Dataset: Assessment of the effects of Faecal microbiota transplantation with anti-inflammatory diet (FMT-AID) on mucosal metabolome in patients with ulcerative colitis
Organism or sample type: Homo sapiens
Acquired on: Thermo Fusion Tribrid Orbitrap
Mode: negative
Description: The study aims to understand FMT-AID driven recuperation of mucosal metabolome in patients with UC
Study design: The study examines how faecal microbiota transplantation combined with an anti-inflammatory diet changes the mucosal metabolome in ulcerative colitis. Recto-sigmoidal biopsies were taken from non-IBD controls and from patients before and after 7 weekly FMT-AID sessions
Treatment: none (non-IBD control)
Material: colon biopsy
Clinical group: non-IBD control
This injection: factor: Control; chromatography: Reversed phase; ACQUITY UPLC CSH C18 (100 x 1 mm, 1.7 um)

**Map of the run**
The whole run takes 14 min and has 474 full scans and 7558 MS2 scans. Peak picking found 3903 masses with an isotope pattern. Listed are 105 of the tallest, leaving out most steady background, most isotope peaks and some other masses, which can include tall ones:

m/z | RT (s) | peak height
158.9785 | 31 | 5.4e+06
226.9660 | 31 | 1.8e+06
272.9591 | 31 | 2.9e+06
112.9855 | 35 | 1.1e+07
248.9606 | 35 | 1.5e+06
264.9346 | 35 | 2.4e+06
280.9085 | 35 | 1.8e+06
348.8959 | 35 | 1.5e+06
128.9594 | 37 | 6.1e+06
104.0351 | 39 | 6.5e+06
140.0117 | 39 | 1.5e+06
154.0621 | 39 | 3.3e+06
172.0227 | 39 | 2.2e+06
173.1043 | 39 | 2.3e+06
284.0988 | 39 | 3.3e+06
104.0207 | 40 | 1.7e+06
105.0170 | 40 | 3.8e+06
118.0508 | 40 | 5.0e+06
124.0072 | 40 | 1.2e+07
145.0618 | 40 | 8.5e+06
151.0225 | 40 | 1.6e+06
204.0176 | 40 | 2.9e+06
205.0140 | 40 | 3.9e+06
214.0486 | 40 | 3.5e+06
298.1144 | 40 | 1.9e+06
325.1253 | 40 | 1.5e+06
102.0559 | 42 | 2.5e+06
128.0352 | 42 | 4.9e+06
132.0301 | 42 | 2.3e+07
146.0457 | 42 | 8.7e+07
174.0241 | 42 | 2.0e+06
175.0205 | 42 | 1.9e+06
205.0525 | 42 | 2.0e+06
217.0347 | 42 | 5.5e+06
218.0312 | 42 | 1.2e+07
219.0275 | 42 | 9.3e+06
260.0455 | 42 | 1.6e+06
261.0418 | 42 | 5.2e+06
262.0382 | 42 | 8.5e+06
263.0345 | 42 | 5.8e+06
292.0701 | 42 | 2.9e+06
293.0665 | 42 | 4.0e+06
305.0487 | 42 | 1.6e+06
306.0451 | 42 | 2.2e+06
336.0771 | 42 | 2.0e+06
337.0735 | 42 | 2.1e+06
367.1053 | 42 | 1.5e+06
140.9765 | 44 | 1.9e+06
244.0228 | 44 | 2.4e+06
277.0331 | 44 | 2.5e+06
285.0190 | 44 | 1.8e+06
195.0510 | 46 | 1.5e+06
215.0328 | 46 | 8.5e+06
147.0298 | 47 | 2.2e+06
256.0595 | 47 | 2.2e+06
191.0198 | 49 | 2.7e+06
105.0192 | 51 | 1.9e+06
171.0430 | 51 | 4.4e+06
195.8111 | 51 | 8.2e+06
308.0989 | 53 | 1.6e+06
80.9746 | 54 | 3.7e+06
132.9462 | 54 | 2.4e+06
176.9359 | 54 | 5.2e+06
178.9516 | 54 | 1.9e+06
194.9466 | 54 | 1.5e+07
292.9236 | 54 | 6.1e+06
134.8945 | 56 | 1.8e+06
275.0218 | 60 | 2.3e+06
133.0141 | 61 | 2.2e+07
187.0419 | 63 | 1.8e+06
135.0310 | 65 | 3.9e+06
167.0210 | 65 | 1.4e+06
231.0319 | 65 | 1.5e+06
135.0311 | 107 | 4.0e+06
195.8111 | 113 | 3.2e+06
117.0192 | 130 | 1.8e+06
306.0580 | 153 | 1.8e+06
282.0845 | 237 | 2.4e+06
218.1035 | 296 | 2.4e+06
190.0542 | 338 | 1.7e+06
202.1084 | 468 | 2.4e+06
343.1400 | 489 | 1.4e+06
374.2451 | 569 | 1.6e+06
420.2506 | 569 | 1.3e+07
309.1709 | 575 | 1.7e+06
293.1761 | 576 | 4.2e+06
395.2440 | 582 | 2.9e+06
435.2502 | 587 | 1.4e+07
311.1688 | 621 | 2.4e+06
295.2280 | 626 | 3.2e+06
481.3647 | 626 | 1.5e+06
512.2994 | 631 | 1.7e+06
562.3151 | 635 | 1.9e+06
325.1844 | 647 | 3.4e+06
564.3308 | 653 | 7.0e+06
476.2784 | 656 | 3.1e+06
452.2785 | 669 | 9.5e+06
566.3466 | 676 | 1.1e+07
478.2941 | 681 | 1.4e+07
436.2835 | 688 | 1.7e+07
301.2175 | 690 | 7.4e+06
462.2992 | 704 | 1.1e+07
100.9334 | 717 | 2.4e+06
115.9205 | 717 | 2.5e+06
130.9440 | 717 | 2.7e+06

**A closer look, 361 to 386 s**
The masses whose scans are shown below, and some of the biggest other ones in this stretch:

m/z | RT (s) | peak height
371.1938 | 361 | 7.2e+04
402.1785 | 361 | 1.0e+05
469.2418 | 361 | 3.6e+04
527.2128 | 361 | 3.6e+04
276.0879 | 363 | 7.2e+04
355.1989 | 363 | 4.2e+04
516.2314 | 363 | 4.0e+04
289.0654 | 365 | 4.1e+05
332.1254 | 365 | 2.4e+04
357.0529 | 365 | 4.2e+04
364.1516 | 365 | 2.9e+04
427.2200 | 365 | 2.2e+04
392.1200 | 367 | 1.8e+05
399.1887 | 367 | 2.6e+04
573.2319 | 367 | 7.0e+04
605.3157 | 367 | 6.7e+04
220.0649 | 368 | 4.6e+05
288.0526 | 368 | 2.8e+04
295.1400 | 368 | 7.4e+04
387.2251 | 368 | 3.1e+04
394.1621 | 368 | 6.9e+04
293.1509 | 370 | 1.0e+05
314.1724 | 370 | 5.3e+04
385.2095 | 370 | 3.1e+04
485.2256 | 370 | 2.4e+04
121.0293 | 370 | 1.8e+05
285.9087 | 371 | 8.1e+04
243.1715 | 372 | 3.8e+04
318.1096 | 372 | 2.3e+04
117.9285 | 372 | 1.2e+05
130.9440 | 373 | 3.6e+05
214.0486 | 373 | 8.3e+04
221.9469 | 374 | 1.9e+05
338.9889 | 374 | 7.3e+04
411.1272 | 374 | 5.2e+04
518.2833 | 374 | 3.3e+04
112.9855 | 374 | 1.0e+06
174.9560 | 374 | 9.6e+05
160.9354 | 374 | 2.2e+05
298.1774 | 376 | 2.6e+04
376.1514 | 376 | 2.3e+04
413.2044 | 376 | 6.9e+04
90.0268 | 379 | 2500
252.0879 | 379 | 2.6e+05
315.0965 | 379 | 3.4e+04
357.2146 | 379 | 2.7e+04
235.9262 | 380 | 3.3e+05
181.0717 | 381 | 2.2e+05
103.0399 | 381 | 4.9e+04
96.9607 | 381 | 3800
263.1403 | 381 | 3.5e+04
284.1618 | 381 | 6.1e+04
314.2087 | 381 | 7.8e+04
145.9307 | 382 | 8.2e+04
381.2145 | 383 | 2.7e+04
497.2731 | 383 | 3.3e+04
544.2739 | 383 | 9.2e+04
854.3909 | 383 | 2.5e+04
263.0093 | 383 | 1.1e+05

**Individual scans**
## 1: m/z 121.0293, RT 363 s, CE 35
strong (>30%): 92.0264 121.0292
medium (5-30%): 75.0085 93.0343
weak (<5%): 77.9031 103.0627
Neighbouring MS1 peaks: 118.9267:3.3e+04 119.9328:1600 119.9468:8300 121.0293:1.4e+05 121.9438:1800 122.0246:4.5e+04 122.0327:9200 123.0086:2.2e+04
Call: Tentatively 4-hydroxybenzaldehyde, O=Cc1ccc(O)cc1 or a related isomer (C7H6O2, [M-H]-). Class: Organooxygen compounds.
Annotated peaks:
- 121.0292 = C7H5O2- (precursor)
- 93.0343 = C6H5O- loss of CO
- 92.0264 = C6H4O-•
Chance of each structure for C7H6O2 [M-H]-:
- 4-hydroxybenzaldehyde, O=Cc1ccc(O)cc1 0.49
- 3-Hydroxybenzaldehyde, O=Cc1cccc(O)c1 0.18
- 3-(hydroxymethylidene)cyclopenta-1,4-diene-1-carbaldehyde, O=CC1=CC(=CO)C=C1 0.04
- not listed 0.29

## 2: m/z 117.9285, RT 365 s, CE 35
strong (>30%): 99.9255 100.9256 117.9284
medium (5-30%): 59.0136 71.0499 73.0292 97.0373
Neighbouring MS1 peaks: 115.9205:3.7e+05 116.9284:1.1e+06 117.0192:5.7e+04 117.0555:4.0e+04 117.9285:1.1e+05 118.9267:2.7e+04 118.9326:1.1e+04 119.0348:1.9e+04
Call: Likely inorganic or metal-containing ion.

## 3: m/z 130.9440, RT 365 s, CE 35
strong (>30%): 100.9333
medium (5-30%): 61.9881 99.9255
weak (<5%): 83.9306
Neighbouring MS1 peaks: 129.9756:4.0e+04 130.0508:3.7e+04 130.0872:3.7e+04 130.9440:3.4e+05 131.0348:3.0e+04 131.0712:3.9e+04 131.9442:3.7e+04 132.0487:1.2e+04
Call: Likely inorganic or metal-containing ion.

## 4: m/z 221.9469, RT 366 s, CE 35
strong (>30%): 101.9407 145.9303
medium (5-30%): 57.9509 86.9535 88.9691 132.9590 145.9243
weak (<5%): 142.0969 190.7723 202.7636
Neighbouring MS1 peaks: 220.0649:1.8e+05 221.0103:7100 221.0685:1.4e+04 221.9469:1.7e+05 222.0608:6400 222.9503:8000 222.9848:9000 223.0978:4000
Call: Likely inorganic or metal-containing ion.

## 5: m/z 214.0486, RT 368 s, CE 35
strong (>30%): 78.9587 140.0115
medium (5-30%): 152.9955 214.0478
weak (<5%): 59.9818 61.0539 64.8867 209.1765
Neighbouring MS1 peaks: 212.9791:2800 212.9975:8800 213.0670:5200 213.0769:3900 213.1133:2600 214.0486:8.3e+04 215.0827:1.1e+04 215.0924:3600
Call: The ion is C5H13NO6P-. Class: Glycerophospholipids.
Annotated peaks:
- 214.0478 = C5H13NO6P- (precursor)
- 152.9955 = C3H6O5P- loss of C2H7NO
- 140.0115 = C2H7NO4P- loss of C3H6O2
- 78.9587 = O3P-

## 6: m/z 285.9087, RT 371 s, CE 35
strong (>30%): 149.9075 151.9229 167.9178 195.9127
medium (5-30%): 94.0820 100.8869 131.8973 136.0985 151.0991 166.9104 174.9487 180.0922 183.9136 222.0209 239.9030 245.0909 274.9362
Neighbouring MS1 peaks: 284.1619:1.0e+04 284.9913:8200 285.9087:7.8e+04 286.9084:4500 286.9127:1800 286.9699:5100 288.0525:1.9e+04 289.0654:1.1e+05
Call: Likely inorganic or metal-containing ion.

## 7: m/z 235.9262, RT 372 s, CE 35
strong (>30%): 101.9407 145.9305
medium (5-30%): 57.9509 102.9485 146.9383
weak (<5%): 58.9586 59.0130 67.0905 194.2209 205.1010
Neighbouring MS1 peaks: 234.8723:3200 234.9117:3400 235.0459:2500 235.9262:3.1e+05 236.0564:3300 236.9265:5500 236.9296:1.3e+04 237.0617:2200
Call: Likely inorganic or metal-containing ion.

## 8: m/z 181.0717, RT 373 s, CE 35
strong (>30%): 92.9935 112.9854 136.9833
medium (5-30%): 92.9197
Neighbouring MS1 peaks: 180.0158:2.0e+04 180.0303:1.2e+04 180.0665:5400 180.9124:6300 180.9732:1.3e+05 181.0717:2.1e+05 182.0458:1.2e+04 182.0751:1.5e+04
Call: Best ion formula, uncertain: C6H13O6-. Some main peaks are unassigned, so the spectrum may be mixed.

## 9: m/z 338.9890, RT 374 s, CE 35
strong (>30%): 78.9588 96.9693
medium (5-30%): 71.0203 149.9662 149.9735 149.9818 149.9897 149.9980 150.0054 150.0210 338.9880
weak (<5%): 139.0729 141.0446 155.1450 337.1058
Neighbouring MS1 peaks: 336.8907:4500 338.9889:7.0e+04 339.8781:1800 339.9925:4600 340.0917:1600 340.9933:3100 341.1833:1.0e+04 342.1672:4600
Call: Tentatively Glucose-1,6-diphosphate, O=P(O)(O)OCC1OC(OP(=O)(O)O)C(O)C(O)C1O or a related isomer (C6H14O12P2, [M-H]-). This scan alone may not settle the call.
Annotated peaks:
- 338.9880 = C6H13O12P2- (precursor)
- 96.9693 = H2O4P-
- 78.9588 = O3P-

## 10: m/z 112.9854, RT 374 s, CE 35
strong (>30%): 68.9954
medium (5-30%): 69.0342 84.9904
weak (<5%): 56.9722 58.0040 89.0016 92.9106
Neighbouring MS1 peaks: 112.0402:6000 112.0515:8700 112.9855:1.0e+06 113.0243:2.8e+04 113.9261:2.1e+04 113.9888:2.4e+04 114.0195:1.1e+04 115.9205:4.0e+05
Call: [M-H]- of C2HF3O2, probably Trifluoroacetic acid, O=C(O)C(F)(F)F. Class: Carboxylic acids and derivatives.
Annotated peaks:
- 84.9904 = CF3O- loss of CO
- 68.9954 = CF3- loss of CO2
Chance of each structure for C2HF3O2 [M-H]-:
- Trifluoroacetic acid, O=C(O)C(F)(F)F 0.81
- not listed 0.19

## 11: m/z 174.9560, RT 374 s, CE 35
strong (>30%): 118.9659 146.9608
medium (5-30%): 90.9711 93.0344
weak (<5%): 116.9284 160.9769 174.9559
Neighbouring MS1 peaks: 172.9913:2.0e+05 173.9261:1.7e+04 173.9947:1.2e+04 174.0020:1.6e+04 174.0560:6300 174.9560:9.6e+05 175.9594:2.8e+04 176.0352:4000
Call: Reads as calcium adduct ion (CaC3H3O6-).

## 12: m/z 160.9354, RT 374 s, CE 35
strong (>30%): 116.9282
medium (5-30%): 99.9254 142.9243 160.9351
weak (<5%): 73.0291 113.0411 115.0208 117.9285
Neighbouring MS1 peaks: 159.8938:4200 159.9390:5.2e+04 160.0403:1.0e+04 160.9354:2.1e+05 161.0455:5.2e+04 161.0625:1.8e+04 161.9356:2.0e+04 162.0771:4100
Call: Likely inorganic or metal-containing ion.

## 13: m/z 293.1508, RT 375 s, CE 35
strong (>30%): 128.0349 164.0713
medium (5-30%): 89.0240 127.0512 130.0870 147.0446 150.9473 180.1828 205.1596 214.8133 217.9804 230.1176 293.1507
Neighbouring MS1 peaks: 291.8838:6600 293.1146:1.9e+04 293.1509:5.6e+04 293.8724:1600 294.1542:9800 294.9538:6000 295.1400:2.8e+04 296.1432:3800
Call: Best ion formula, uncertain: C15H21N2O4-. Class: Carboxylic acids and derivatives.
Annotated peaks:
- 293.1507 = C15H21N2O4- (precursor)
- 230.1176 = C14H16NO2- loss of CH5NO2
- 205.1596 = C14H21O- loss of CN2O3
- 164.0713 = C9H10NO2-
- 147.0446 = C9H7O2-
- 130.0870 = C6H12NO2-
- 128.0349 = C5H6NO3-
- 127.0512 = C5H7N2O2-
- 89.0240 = C3H5O3-

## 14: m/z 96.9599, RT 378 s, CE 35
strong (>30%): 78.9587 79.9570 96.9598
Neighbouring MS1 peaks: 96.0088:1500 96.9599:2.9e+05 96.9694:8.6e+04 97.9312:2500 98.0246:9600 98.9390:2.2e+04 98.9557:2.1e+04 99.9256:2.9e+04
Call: The ion is HO4S-. Possibly formed in the source.

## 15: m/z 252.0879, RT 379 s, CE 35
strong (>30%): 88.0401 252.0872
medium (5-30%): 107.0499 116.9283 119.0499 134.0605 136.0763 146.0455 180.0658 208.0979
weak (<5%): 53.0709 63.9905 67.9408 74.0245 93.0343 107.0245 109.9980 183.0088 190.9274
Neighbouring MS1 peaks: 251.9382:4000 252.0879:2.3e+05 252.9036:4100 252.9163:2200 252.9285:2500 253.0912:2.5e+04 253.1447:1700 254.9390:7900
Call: C12H15NO5, [M-H]-: N-Lactoyl-tyrosine (N-Lac-Tyr) or an isomer (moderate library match). Oc1ccc(CC(N=C(O)C(C)O)C(=O)O)cc1. Belongs to Carboxylic acids and derivatives.
Annotated peaks:
- 252.0872 = C12H14NO5- (precursor)
- 208.0979 = C11H14NO3- loss of CO2
- 180.0658 = C9H10NO3- loss of C3H4O2
- 146.0455 = C5H8NO4-
- 136.0763 = C8H10NO-
- 134.0605 = C8H8NO-
- 119.0499 = C8H7O-
- 107.0499 = C7H7O-
- 93.0343 = C6H5O-
- 88.0401 = C3H6NO2-
- 74.0245 = C2H4NO2-

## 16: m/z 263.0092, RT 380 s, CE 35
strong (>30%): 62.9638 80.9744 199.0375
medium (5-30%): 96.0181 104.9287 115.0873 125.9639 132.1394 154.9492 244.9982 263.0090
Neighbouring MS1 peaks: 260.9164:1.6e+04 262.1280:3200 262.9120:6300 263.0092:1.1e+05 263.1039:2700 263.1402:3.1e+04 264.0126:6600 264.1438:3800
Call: Best ion formula, uncertain: C5H13O8P2-.
Annotated peaks:
- 263.0090 = C5H13O8P2- (precursor)
- 244.9982 = C5H11O7P2- loss of H2O
- 80.9744 = H2O3P-

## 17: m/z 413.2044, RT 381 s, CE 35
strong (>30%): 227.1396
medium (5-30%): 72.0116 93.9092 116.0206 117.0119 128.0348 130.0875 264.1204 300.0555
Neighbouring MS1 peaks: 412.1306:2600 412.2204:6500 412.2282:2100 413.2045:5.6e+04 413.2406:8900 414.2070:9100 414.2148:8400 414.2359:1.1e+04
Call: Formula candidates: C18H29N4O7-, score 0.24. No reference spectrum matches.

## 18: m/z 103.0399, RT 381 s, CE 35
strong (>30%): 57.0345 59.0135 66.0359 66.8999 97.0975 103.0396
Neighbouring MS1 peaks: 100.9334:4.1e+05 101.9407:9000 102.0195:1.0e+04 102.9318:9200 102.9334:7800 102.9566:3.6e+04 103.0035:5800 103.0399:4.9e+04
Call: Best ion formula, uncertain: C4H7O3-. The spectrum may be mixed.
Annotated peaks:
- 103.0396 = C4H7O3- (precursor)
- 59.0135 = C2H3O2- loss of C2H4O
- 57.0345 = C3H5O- loss of CH2O2

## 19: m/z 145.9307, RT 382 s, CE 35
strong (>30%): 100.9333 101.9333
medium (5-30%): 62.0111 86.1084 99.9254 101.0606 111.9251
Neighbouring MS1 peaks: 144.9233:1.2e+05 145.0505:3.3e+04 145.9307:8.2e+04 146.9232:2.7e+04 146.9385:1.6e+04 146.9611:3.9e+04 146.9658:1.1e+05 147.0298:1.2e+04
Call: Likely inorganic or metal-containing ion.

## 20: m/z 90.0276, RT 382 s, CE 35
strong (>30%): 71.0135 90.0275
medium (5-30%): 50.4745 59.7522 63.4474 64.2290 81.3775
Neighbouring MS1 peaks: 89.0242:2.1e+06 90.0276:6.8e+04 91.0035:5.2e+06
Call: Best ion formula, uncertain: C3H5O3-. What was isolated is the M+1 isotope of that ion.

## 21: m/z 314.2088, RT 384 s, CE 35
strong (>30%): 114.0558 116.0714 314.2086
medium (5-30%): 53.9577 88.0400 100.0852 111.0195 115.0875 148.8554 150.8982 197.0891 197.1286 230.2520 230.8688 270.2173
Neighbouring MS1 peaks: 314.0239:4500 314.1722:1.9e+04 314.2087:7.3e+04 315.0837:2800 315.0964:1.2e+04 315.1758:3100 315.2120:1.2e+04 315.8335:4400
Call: Best ion formula, uncertain: C15H28N3O4-.
Annotated peaks:
- 314.2086 = C15H28N3O4- (precursor)
- 270.2173 = C14H28N3O2- loss of CO2
- 197.1286 = C10H17N2O2-
- 116.0714 = C5H10NO2-
- 115.0875 = C5H11N2O-
- 114.0558 = C5H8NO2-
- 111.0195 = C4H3N2O2-
- 88.0400 = C3H6NO2-
Chance of each structure for C15H29N3O4 [M-H]-:
- CC(C)C(N)C(=O)NC(C(=O)NC(C(=O)O)C(C)C)C(C)C 0.44
- not listed 0.56

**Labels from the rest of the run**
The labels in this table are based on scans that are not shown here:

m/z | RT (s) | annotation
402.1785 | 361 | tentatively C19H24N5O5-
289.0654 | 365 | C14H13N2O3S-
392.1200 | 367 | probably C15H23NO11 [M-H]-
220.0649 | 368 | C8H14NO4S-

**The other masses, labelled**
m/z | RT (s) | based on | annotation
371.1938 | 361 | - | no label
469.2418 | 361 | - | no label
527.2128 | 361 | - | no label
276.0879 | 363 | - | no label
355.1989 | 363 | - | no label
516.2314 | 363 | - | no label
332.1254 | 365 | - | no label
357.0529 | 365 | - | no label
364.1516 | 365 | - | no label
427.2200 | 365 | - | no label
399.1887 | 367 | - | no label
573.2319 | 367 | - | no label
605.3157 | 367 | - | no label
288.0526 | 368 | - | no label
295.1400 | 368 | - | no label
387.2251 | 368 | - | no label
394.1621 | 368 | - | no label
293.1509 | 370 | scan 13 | tentatively C15H21N2O4-
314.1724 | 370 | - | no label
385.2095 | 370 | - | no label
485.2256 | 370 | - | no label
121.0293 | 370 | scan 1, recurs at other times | tentatively 4-hydroxybenzaldehyde or an isomer, C7H6O2 [M-H]- (perhaps background, or a peak's tail)
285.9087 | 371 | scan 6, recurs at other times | probably an inorganic or metal-containing ion (perhaps background, or a peak's tail)
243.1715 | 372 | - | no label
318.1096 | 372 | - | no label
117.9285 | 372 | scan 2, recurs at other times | probably an inorganic or metal-containing ion (perhaps background, or a peak's tail)
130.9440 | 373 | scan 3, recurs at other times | probably an inorganic or metal-containing ion (perhaps background, or a peak's tail)
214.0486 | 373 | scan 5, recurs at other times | C5H13NO6P- (perhaps background, or a peak's tail)
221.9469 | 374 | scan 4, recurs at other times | probably an inorganic or metal-containing ion (perhaps background, or a peak's tail)
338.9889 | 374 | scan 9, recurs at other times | tentatively Glucose-1,6-diphosphate or an isomer, C6H14O12P2 [M-H]- (perhaps background, or a peak's tail)
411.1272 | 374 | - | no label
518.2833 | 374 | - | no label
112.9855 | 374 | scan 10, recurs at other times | likely Trifluoroacetic acid, C2HF3O2 [M-H]-, usually a lab contaminant (perhaps background, or a peak's tail)
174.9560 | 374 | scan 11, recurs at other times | probably a calcium adduct ion (perhaps background, or a peak's tail)
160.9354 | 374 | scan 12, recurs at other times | probably an inorganic or metal-containing ion (perhaps background, or a peak's tail)
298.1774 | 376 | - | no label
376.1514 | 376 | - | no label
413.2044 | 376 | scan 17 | no label
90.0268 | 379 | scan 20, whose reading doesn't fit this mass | no label
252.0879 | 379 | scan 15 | tentatively N-Lactoyl-tyrosine (N-Lac-Tyr) or an isomer, C12H15NO5 [M-H]-
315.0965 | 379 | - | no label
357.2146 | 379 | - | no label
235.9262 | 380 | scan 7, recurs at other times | probably an inorganic or metal-containing ion (perhaps background, or a peak's tail)
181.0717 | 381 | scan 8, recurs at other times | tentatively C6H13O6- (the spectrum may be mixed) (perhaps background, or a peak's tail)
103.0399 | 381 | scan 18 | tentatively C4H7O3- (the spectrum may be mixed)
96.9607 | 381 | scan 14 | probably HO4S-
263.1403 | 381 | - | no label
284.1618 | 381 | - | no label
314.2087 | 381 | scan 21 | tentatively C15H28N3O4-
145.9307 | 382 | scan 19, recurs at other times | probably an inorganic or metal-containing ion (perhaps background, or a peak's tail)
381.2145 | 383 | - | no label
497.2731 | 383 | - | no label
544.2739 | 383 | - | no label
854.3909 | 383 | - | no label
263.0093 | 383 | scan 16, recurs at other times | tentatively C5H13O8P2- (perhaps background, or a peak's tail)